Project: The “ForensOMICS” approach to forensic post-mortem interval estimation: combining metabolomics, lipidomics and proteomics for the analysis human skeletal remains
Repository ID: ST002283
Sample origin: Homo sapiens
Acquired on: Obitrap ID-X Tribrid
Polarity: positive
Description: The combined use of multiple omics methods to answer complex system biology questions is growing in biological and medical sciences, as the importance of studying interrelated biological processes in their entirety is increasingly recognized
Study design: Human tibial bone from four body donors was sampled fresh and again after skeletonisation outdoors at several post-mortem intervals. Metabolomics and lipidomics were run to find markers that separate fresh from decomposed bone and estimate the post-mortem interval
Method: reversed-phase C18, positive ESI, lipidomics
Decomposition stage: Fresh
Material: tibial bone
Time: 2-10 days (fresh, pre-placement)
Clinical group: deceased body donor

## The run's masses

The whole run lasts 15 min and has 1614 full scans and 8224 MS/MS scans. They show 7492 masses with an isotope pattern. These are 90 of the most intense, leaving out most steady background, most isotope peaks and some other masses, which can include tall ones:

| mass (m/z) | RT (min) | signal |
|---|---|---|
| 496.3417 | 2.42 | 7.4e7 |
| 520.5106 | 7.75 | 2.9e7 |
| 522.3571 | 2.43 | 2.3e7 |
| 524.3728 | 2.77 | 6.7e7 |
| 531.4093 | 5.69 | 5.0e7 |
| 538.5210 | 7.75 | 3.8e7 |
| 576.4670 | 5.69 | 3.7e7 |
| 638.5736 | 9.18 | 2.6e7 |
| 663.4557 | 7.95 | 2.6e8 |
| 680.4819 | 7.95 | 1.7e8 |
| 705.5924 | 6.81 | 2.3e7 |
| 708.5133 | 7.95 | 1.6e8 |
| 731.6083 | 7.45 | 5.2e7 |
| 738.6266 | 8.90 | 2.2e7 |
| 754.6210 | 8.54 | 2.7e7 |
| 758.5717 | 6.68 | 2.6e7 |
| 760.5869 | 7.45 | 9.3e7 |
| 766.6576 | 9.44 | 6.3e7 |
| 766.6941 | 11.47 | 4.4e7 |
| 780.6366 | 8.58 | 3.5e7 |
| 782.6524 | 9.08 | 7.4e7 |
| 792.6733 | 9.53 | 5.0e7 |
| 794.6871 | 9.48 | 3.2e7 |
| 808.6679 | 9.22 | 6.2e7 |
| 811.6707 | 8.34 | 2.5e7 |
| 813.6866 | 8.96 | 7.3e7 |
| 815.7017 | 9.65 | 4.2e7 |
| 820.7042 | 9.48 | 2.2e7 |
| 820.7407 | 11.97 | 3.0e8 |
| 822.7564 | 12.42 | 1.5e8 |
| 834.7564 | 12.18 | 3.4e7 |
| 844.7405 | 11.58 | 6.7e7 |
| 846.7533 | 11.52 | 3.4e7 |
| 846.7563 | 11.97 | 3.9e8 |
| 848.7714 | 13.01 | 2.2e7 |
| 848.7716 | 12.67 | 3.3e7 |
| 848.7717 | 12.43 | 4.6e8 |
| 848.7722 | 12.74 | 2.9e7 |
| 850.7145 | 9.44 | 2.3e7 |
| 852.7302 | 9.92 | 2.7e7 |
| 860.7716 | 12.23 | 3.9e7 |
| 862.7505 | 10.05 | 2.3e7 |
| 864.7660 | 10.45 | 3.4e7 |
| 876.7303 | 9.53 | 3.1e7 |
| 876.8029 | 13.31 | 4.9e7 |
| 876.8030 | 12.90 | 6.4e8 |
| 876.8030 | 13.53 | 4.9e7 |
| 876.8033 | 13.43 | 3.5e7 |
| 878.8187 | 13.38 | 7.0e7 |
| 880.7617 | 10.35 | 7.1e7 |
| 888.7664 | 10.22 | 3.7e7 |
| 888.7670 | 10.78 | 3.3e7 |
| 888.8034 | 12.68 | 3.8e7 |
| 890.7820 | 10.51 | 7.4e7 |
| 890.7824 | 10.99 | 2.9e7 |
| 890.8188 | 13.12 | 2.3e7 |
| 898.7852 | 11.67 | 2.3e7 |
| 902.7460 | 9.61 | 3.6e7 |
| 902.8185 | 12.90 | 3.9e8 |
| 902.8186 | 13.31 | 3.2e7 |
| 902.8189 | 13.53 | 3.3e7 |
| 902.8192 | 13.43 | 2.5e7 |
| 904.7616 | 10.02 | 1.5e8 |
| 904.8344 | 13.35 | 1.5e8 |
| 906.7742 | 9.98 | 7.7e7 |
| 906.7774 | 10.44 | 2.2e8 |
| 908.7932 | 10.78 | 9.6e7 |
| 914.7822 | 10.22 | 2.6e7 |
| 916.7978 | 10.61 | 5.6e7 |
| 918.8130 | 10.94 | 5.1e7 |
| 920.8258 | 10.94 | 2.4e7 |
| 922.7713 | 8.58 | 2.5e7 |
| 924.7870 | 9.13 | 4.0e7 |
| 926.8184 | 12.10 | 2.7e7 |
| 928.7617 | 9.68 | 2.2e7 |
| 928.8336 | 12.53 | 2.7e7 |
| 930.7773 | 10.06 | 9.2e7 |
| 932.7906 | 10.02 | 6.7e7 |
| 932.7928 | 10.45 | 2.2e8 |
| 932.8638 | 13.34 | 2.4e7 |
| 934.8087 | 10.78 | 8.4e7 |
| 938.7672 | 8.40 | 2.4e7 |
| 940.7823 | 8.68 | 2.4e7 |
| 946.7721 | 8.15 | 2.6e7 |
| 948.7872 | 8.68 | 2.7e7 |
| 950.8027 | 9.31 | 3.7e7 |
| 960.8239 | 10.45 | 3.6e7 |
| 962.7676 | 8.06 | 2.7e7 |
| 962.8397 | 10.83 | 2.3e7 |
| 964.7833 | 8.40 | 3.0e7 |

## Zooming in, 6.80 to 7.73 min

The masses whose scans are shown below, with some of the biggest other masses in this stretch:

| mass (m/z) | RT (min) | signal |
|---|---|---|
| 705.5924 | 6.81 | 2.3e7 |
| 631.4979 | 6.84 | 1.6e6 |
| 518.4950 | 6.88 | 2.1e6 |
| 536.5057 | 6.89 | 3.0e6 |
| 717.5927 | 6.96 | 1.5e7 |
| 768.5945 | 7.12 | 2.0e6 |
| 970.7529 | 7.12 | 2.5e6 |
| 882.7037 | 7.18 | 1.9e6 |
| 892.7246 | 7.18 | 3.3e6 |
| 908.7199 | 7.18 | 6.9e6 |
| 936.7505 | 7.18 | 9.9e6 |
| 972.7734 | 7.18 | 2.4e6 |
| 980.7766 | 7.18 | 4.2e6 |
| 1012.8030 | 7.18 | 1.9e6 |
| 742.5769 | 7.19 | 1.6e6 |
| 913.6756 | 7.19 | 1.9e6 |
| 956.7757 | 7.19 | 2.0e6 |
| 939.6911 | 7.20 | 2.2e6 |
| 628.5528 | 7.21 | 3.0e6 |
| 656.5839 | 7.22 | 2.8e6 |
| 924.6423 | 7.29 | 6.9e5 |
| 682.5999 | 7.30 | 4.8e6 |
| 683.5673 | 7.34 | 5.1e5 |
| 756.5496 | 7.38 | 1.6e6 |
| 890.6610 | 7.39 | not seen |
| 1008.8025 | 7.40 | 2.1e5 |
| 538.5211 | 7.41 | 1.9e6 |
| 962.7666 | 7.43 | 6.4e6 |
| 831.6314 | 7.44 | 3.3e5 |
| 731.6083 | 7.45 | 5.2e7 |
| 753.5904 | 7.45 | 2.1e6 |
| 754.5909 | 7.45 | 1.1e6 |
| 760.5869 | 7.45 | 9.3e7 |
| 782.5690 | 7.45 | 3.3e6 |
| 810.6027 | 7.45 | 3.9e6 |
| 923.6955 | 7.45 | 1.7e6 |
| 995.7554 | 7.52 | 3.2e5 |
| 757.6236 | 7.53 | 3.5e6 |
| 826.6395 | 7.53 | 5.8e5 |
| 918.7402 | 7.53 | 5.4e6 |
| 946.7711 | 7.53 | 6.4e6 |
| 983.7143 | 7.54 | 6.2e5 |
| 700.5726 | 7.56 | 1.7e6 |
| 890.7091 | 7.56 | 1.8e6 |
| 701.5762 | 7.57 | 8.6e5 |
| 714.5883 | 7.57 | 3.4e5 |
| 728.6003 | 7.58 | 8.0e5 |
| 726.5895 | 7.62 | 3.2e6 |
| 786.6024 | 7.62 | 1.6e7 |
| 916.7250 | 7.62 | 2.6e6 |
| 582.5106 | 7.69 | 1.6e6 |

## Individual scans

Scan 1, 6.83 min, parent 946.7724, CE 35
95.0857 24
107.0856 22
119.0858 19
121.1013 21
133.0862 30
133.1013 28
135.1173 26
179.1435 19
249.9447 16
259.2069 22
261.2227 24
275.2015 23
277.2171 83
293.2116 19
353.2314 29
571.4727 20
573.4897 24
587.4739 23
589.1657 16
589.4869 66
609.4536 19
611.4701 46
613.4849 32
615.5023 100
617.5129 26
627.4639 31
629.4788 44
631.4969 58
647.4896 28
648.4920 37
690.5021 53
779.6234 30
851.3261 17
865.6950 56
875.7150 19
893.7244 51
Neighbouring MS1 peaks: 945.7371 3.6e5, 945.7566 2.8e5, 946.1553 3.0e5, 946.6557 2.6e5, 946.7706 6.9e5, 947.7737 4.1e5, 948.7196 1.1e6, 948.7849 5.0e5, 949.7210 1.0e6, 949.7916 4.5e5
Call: Small ions: 135.1173 C10H15+, 121.1013 C9H13+, 119.0858 C9H11+, 107.0856 C8H11+, 95.0857 C7H11+.

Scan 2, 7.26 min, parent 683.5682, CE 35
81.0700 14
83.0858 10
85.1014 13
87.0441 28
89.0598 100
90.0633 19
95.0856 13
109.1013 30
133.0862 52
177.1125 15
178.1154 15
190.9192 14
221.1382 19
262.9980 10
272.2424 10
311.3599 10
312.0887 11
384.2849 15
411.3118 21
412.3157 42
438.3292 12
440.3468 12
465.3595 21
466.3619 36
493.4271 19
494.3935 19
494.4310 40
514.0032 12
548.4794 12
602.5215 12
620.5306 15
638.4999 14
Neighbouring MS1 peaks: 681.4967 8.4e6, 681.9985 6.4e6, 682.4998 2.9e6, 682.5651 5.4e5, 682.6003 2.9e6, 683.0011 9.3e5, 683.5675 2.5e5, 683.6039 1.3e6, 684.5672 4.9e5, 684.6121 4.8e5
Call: Small ions: 109.1013 C8H13+, 95.0856 C7H11+, 89.0598 C4H9O2+, 87.0441 C4H7O2+, 85.1014 C6H13+, 83.0858 C6H11+, 81.0700 C6H9+. The spectrum may be mixed.

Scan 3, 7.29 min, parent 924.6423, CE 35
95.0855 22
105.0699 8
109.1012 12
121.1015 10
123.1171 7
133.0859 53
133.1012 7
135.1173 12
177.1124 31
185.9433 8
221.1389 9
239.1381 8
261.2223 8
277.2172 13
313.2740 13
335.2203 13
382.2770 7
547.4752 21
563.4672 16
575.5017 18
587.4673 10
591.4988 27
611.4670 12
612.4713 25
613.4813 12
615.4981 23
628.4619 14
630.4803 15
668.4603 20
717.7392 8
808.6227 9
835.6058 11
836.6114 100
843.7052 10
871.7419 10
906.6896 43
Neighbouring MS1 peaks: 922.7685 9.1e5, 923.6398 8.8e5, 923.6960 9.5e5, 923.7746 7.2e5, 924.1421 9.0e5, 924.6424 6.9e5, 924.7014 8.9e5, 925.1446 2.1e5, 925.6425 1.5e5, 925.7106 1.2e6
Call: Small ions: 135.1173 C10H15+, 123.1171 C9H15+, 121.1015 C9H13+, 109.1012 C8H13+, 105.0699 C8H9+, 95.0855 C7H11+. The spectrum may be mixed.

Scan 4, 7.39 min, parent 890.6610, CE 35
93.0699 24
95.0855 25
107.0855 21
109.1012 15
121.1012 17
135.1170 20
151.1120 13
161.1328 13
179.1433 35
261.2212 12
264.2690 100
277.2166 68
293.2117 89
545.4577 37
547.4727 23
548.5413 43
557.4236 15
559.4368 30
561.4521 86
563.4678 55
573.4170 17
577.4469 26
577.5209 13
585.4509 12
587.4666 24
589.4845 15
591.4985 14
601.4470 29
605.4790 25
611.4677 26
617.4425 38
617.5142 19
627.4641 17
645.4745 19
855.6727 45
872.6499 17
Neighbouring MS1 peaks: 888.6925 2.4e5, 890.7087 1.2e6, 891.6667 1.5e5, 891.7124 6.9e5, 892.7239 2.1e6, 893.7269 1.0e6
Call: Likely formula C48H91NO13 ([M+H]+, ion C48H92NO13+). Estimated probability 0.89. Class: Sphingolipids. A better scan would help confirm this.
Annotated peaks: 872.6499 C48H90NO12+ (H2O lost) | 591.4985 C37H67O5+ | 577.5209 C37H69O4+ | 563.4678 C35H63O5+ | 548.5413 C36H70NO2+ | 547.4727 C35H63O4+ | 293.2117 C18H29O3+ | 277.2166 C18H29O2+ | 264.2690 C18H34N+ | 261.2212 C18H29O+ | 179.1433 C12H19O+ | 161.1328 C12H17+ | 151.1120 C10H15O+ | 135.1170 C10H15+ | 121.1012 C9H13+ | 109.1012 C8H13+ | 107.0855 C8H11+ | 95.0855 C7H11+ | 93.0699 C7H9+

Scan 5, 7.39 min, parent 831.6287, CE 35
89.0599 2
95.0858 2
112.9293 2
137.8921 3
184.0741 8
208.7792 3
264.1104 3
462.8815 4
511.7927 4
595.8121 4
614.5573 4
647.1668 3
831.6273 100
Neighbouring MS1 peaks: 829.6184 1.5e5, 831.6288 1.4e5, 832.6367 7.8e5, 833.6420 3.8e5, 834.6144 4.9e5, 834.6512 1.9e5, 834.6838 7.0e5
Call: Small ions: 95.0858 C7H11+, 89.0599 C4H9O2+.

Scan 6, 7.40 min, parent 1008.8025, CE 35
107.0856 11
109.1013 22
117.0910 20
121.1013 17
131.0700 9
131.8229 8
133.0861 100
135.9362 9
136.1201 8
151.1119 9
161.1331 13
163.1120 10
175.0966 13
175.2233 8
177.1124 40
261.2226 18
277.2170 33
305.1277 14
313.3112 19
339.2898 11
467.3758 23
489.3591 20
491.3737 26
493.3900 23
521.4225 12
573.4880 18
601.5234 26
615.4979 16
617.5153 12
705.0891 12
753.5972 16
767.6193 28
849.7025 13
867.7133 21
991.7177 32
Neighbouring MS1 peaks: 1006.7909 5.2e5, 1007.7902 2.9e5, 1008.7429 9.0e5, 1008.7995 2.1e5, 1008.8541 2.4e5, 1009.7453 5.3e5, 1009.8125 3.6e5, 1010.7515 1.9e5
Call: Small ions: 163.1120 C11H15O+, 161.1331 C12H17+, 151.1119 C10H15O+, 121.1013 C9H13+, 117.0910 C6H13O2+, 109.1013 C8H13+, 107.0856 C8H11+. The spectrum may be mixed.

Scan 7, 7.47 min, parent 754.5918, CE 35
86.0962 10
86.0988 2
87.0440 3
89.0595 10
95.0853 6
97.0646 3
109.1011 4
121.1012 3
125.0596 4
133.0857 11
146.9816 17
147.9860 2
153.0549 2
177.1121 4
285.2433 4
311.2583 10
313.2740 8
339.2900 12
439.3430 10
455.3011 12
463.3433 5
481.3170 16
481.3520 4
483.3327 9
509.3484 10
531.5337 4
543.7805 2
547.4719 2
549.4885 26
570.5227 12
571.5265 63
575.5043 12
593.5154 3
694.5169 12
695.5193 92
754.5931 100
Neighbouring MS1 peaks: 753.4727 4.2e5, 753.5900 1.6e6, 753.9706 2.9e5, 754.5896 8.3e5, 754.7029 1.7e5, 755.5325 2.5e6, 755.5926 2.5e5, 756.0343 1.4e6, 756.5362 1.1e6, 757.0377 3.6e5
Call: Ion formula probably C41H83N2NaO6P+. Estimated probability 0.83. Class: Sphingolipids. What was isolated is the M+1 isotope of that ion.

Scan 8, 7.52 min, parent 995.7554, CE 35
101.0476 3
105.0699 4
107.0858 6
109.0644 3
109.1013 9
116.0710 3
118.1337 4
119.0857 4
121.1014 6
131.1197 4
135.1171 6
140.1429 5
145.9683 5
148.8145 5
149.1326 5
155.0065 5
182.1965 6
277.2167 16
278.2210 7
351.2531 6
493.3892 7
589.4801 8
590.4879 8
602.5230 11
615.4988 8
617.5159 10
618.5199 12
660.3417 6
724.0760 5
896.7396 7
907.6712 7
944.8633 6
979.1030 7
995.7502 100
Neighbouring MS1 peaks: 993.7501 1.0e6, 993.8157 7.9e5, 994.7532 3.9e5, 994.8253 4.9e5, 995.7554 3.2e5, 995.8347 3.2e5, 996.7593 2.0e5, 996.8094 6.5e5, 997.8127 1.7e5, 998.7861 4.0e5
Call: Small ions: 149.1326 C11H17+, 140.1429 C9H18N+, 135.1171 C10H15+, 121.1014 C9H13+, 119.0857 C9H11+, 118.1337 C5H16N3+, 116.0710 C5H10NO2+, 109.1013 C8H13+, 107.0858 C8H11+, 105.0699 C8H9+.

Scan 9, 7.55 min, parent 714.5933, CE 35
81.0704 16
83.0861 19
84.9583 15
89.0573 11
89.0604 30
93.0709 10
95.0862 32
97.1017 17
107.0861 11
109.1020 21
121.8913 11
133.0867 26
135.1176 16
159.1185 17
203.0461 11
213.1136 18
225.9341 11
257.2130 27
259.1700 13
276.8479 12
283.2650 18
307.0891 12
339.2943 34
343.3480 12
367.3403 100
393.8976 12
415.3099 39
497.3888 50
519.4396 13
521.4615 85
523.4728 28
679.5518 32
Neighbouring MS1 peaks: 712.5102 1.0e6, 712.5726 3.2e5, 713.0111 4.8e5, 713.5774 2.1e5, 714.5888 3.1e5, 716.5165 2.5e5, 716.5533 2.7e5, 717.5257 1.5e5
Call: Ion formula probably C41H80NO8+.

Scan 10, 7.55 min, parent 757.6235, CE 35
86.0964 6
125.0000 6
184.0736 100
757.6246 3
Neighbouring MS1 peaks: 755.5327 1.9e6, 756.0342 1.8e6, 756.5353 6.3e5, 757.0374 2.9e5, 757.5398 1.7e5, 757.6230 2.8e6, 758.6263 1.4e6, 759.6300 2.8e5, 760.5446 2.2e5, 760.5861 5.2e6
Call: [M+H]+ of SM 38:2;O2, C43H85N2O6P. Estimated probability 0.96.
Annotated peaks: 757.6246 C43H86N2O6P+ (precursor) | 184.0736 C5H15NO4P+ | 125.0000 C2H6O4P+ | 86.0964 C5H12N+

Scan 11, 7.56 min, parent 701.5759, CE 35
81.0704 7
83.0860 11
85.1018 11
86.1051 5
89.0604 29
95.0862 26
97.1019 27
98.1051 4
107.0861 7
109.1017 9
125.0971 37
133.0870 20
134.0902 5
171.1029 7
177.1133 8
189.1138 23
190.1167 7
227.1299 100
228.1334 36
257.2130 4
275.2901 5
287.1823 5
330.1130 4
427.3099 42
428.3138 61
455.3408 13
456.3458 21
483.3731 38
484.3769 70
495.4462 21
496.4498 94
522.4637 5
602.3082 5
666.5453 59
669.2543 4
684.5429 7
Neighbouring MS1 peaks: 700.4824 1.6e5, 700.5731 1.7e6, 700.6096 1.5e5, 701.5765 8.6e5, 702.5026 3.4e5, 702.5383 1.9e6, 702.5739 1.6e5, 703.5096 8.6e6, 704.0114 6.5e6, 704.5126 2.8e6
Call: Ion formula probably C40H78NO8+. What was isolated is the M+1 isotope of that ion. Estimated probability 0.73.

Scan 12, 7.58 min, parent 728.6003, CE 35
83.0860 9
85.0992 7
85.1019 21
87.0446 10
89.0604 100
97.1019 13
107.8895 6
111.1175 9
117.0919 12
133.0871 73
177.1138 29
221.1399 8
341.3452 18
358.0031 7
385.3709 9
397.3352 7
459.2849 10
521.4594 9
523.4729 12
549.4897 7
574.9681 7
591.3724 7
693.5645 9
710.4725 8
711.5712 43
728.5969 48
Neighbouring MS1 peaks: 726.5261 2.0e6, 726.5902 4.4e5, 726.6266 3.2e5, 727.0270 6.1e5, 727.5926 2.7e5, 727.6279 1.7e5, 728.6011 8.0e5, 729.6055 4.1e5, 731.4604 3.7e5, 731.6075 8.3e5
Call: Neutral losses: NH3 to 711.5712. Small ions: 111.1175 C8H15+, 97.1019 C7H13+, 89.0604 C4H9O2+, 87.0446 C4H7O2+, 85.1019 C6H13+, 83.0860 C6H11+.

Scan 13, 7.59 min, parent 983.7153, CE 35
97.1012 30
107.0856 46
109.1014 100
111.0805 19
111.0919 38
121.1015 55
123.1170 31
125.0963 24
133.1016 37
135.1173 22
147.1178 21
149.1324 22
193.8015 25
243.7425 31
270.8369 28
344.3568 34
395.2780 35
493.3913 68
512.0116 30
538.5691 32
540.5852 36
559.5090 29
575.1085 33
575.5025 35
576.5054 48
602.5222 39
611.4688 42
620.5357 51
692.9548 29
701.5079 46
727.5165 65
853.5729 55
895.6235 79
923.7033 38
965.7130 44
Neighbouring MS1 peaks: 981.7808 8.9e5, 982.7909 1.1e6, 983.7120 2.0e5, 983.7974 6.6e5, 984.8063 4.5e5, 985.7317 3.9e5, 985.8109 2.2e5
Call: Small ions: 149.1324 C11H17+, 135.1173 C10H15+, 125.0963 C8H13O+, 123.1170 C9H15+, 121.1015 C9H13+, 111.0919 C6H11N2+, 111.0805 C7H11O+, 109.1014 C8H13+, 107.0856 C8H11+, 97.1012 C7H13+. The spectrum may be mixed.

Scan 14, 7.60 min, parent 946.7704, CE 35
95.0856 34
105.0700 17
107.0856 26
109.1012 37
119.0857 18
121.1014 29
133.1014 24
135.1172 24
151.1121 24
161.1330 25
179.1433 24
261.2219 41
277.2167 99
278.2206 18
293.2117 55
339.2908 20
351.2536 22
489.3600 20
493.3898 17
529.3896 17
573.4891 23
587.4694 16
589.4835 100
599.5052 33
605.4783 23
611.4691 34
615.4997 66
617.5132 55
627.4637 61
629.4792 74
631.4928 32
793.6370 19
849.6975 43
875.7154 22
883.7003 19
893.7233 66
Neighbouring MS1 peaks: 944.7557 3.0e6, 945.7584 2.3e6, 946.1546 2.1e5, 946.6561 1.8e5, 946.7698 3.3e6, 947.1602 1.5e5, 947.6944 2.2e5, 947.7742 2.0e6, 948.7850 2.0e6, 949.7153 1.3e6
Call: Ion formula probably C57H104NO9+. A better scan would help confirm this. Estimated probability 0.70.
Annotated peaks: 893.7233 C57H97O7+ (2 H2O + NH3 lost) | 883.7003 C55H95O8+ | 875.7154 C57H95O6+ | 849.6975 C55H93O6+ | 631.4928 C39H67O6+ | 629.4792 C39H65O6+ | 617.5132 C39H69O5+ | 615.4997 C39H67O5+ | 605.4783 C37H65O6+ | 599.5052 C39H67O4+ | 589.4835 C37H65O5+ | 587.4694 C37H63O5+ | 573.4891 C37H65O4+ | 529.3896 C33H53O5+ | 493.3898 C30H53O5+ | 351.2536 C21H35O4+ | 339.2908 C21H39O3+ | 293.2117 C18H29O3+ | 277.2167 C18H29O2+ | 261.2219 C18H29O+ | 179.1433 C12H19O+ | 161.1330 C12H17+ | 151.1121 C10H15O+ | 135.1172 C10H15+ | 121.1014 C9H13+ | 119.0857 C9H11+ | 109.1012 C8H13+ | 107.0856 C8H11+ | 105.0700 C8H9+ | 95.0856 C7H11+

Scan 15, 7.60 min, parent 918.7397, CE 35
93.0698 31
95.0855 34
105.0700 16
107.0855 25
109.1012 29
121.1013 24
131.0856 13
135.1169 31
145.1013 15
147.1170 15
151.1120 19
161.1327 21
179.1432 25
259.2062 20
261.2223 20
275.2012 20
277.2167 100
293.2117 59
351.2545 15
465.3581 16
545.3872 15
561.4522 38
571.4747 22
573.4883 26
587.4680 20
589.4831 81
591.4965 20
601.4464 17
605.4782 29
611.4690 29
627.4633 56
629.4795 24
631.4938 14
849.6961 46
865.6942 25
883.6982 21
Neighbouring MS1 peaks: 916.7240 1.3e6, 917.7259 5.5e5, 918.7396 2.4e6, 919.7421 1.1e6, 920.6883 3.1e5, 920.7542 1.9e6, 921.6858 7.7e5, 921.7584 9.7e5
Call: Ion formula probably C55H100NO9+.
Annotated peaks: 865.6942 C55H93O7+ (2 H2O + NH3 lost) | 631.4938 C39H67O6+ | 629.4795 C39H65O6+ | 605.4782 C37H65O6+ | 601.4464 C37H61O6+ | 591.4965 C37H67O5+ | 589.4831 C37H65O5+ | 587.4680 C37H63O5+ | 573.4883 C37H65O4+ | 571.4747 C37H63O4+ | 561.4522 C35H61O5+ | 465.3581 C28H49O5+ | 351.2545 C21H35O4+ | 293.2117 C18H29O3+ | 277.2167 C18H29O2+ | 275.2012 C18H27O2+ | 261.2223 C18H29O+ | 259.2062 C18H27O+ | 179.1432 C12H19O+ | 161.1327 C12H17+ | 151.1120 C10H15O+ | 147.1170 C11H15+ | 145.1013 C11H13+ | 135.1169 C10H15+ | 131.0856 C10H11+ | 121.1013 C9H13+ | 109.1012 C8H13+ | 107.0855 C8H11+ | 105.0700 C8H9+ | 95.0855 C7H11+ | 93.0698 C7H9+

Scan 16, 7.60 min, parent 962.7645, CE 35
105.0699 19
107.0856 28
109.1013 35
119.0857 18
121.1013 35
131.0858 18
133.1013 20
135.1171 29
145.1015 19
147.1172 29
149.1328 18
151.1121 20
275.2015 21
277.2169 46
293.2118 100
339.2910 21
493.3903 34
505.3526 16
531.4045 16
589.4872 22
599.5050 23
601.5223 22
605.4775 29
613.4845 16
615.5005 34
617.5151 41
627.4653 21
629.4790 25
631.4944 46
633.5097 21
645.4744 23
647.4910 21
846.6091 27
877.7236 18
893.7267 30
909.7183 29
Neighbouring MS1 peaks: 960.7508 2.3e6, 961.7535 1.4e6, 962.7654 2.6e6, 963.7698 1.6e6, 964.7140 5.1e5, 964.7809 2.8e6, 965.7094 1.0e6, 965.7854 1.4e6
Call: Small ions: 151.1121 C10H15O+, 149.1328 C11H17+, 147.1172 C11H15+, 145.1015 C11H13+, 135.1171 C10H15+, 131.0858 C10H11+, 121.1013 C9H13+, 119.0857 C9H11+, 109.1013 C8H13+, 107.0856 C8H11+, 105.0699 C8H9+.

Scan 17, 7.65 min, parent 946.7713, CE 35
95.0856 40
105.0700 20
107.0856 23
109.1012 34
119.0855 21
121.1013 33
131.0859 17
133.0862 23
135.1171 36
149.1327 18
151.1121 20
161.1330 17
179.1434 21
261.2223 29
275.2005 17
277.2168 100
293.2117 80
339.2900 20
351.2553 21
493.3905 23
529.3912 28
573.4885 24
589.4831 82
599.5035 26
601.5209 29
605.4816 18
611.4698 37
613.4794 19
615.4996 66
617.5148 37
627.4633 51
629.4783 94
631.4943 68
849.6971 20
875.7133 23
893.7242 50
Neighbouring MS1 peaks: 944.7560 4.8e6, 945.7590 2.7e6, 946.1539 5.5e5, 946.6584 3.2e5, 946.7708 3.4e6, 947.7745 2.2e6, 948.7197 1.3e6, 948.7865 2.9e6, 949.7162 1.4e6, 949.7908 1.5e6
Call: Ion formula probably C57H104NO9+. Estimated probability 0.72.
Annotated peaks: 893.7242 C57H97O7+ (2 H2O + NH3 lost) | 875.7133 C57H95O6+ | 849.6971 C55H93O6+ | 631.4943 C39H67O6+ | 629.4783 C39H65O6+ | 617.5148 C39H69O5+ | 615.4996 C39H67O5+ | 601.5209 C39H69O4+ | 599.5035 C39H67O4+ | 589.4831 C37H65O5+ | 573.4885 C37H65O4+ | 529.3912 C33H53O5+ | 493.3905 C30H53O5+ | 351.2553 C24H33NO+• | 339.2900 C21H39O3+ | 293.2117 C18H29O3+ | 277.2168 C18H29O2+ | 275.2005 C18H27O2+ | 261.2223 C18H29O+ | 179.1434 C12H19O+ | 161.1330 C12H17+ | 151.1121 C10H15O+ | 149.1327 C11H17+ | 135.1171 C10H15+ | 131.0859 C10H11+ | 121.1013 C9H13+ | 119.0855 C9H11+ | 109.1012 C8H13+ | 107.0856 C8H11+ | 105.0700 C8H9+ | 95.0856 C7H11+

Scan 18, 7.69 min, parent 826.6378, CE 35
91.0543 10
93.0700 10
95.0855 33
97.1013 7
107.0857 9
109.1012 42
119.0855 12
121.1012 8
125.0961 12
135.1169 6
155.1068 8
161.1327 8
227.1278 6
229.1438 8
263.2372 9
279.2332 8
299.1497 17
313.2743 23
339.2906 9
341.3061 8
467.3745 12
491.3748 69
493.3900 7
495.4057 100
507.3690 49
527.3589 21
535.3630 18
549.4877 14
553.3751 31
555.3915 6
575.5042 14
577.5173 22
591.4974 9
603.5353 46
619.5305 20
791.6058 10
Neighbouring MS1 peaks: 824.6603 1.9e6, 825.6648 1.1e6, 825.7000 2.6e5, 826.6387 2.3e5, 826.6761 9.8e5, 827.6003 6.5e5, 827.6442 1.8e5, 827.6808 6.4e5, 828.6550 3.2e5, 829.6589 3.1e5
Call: Ion formula probably C47H88NO10+. The spectrum may be mixed.
Annotated peaks: 791.6058 C47H83O9+ (H2O + NH3 lost) | 619.5305 C39H71O5+ | 603.5353 C39H71O4+ | 591.4974 C37H67O5+ | 577.5173 C37H69O4+ | 575.5042 C37H67O4+ | 555.3915 C31H55O8+ | 553.3751 C31H53O8+ | 549.4877 C35H65O4+ | 527.3589 C29H51O8+ | 507.3690 C30H51O6+ | 495.4057 C30H55O5+ | 493.3900 C30H53O5+ | 491.3748 C30H51O5+ | 467.3745 C28H51O5+ | 341.3061 C21H41O3+ | 339.2906 C21H39O3+ | 313.2743 C19H37O3+ | 299.1497 C15H23O6+ | 279.2332 C18H31O2+ | 263.2372 C18H31O+ | 229.1438 C12H21O4+ | 227.1278 C12H19O4+ | 161.1327 C12H17+ | 155.1068 C9H15O2+ | 135.1169 C10H15+ | 125.0961 C8H13O+ | 121.1012 C9H13+ | 119.0855 C9H11+ | 109.1012 C8H13+ | 107.0857 C8H11+ | 97.1013 C7H13+ | 95.0855 C7H11+ | 93.0700 C7H9+ | 91.0543 C7H7+

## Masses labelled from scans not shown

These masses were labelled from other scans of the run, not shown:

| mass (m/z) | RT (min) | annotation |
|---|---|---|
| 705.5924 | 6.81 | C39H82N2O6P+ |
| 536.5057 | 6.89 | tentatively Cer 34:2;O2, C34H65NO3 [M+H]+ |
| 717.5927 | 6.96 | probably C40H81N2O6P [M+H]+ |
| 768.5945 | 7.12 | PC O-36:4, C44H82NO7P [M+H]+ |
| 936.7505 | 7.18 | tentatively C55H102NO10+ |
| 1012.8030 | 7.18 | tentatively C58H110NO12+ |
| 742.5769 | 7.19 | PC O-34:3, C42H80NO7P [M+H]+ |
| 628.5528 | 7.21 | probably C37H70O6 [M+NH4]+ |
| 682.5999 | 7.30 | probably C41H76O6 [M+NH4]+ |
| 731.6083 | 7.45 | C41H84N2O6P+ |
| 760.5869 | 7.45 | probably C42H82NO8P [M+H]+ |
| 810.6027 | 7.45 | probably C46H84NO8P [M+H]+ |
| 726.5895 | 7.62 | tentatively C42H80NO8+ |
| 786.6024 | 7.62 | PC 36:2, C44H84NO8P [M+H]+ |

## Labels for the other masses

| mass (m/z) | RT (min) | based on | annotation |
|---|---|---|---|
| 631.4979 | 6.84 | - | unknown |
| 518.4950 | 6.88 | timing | probably [M+H-H2O]+ of the molecule that gives 536.5057 (tentatively Cer 34:2;O2) |
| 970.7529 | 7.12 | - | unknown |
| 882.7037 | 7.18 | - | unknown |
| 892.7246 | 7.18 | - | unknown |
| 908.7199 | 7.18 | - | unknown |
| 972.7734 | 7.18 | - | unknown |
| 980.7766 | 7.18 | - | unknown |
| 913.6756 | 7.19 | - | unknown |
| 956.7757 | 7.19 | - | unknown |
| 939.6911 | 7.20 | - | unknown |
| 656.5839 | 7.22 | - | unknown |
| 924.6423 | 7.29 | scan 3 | unknown |
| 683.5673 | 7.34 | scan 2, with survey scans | probably an isotope peak of 682.5639 |
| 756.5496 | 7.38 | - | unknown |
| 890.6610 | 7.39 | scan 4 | probably C48H91NO13 [M+H]+ (not in the survey scan, so doubtful) |
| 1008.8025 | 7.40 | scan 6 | unknown |
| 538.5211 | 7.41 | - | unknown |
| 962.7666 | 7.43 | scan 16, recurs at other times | unknown (perhaps background, or a peak's tail) |
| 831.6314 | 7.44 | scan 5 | unknown |
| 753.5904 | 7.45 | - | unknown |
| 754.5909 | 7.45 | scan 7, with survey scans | probably an isotope peak of 753.5904 |
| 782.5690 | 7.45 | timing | probably [M+Na]+ of the molecule that gives 760.5869 (C42H82NO8P) |
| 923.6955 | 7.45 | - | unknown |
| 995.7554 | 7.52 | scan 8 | unknown |
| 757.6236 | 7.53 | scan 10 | SM 38:2;O2, C43H85N2O6P [M+H]+ |
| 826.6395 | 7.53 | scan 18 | tentatively C47H88NO10+ (the spectrum may be mixed) |
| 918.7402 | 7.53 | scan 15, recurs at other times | tentatively C55H100NO9+ (perhaps background, or a peak's tail) |
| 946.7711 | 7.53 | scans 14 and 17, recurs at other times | tentatively C57H104NO9+ (perhaps background, or a peak's tail) |
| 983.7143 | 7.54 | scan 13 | unknown |
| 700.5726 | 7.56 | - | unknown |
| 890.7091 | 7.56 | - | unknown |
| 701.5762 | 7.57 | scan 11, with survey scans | probably an isotope peak of 700.5726 |
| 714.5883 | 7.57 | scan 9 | tentatively C41H80NO8+ |
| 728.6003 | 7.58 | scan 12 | unknown |
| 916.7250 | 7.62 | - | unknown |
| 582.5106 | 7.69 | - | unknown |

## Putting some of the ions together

- At 6.89 min, 2 masses probably come from one molecule, tentatively Cer 34:2;O2 (C34H65NO3): 536.5057 [M+H]+ and 518.4950 [M+H-H2O]+.
- At 7.45 min, 2 masses probably come from one molecule, C42H82NO8P: 760.5869 [M+H]+ and 782.5690 [M+Na]+.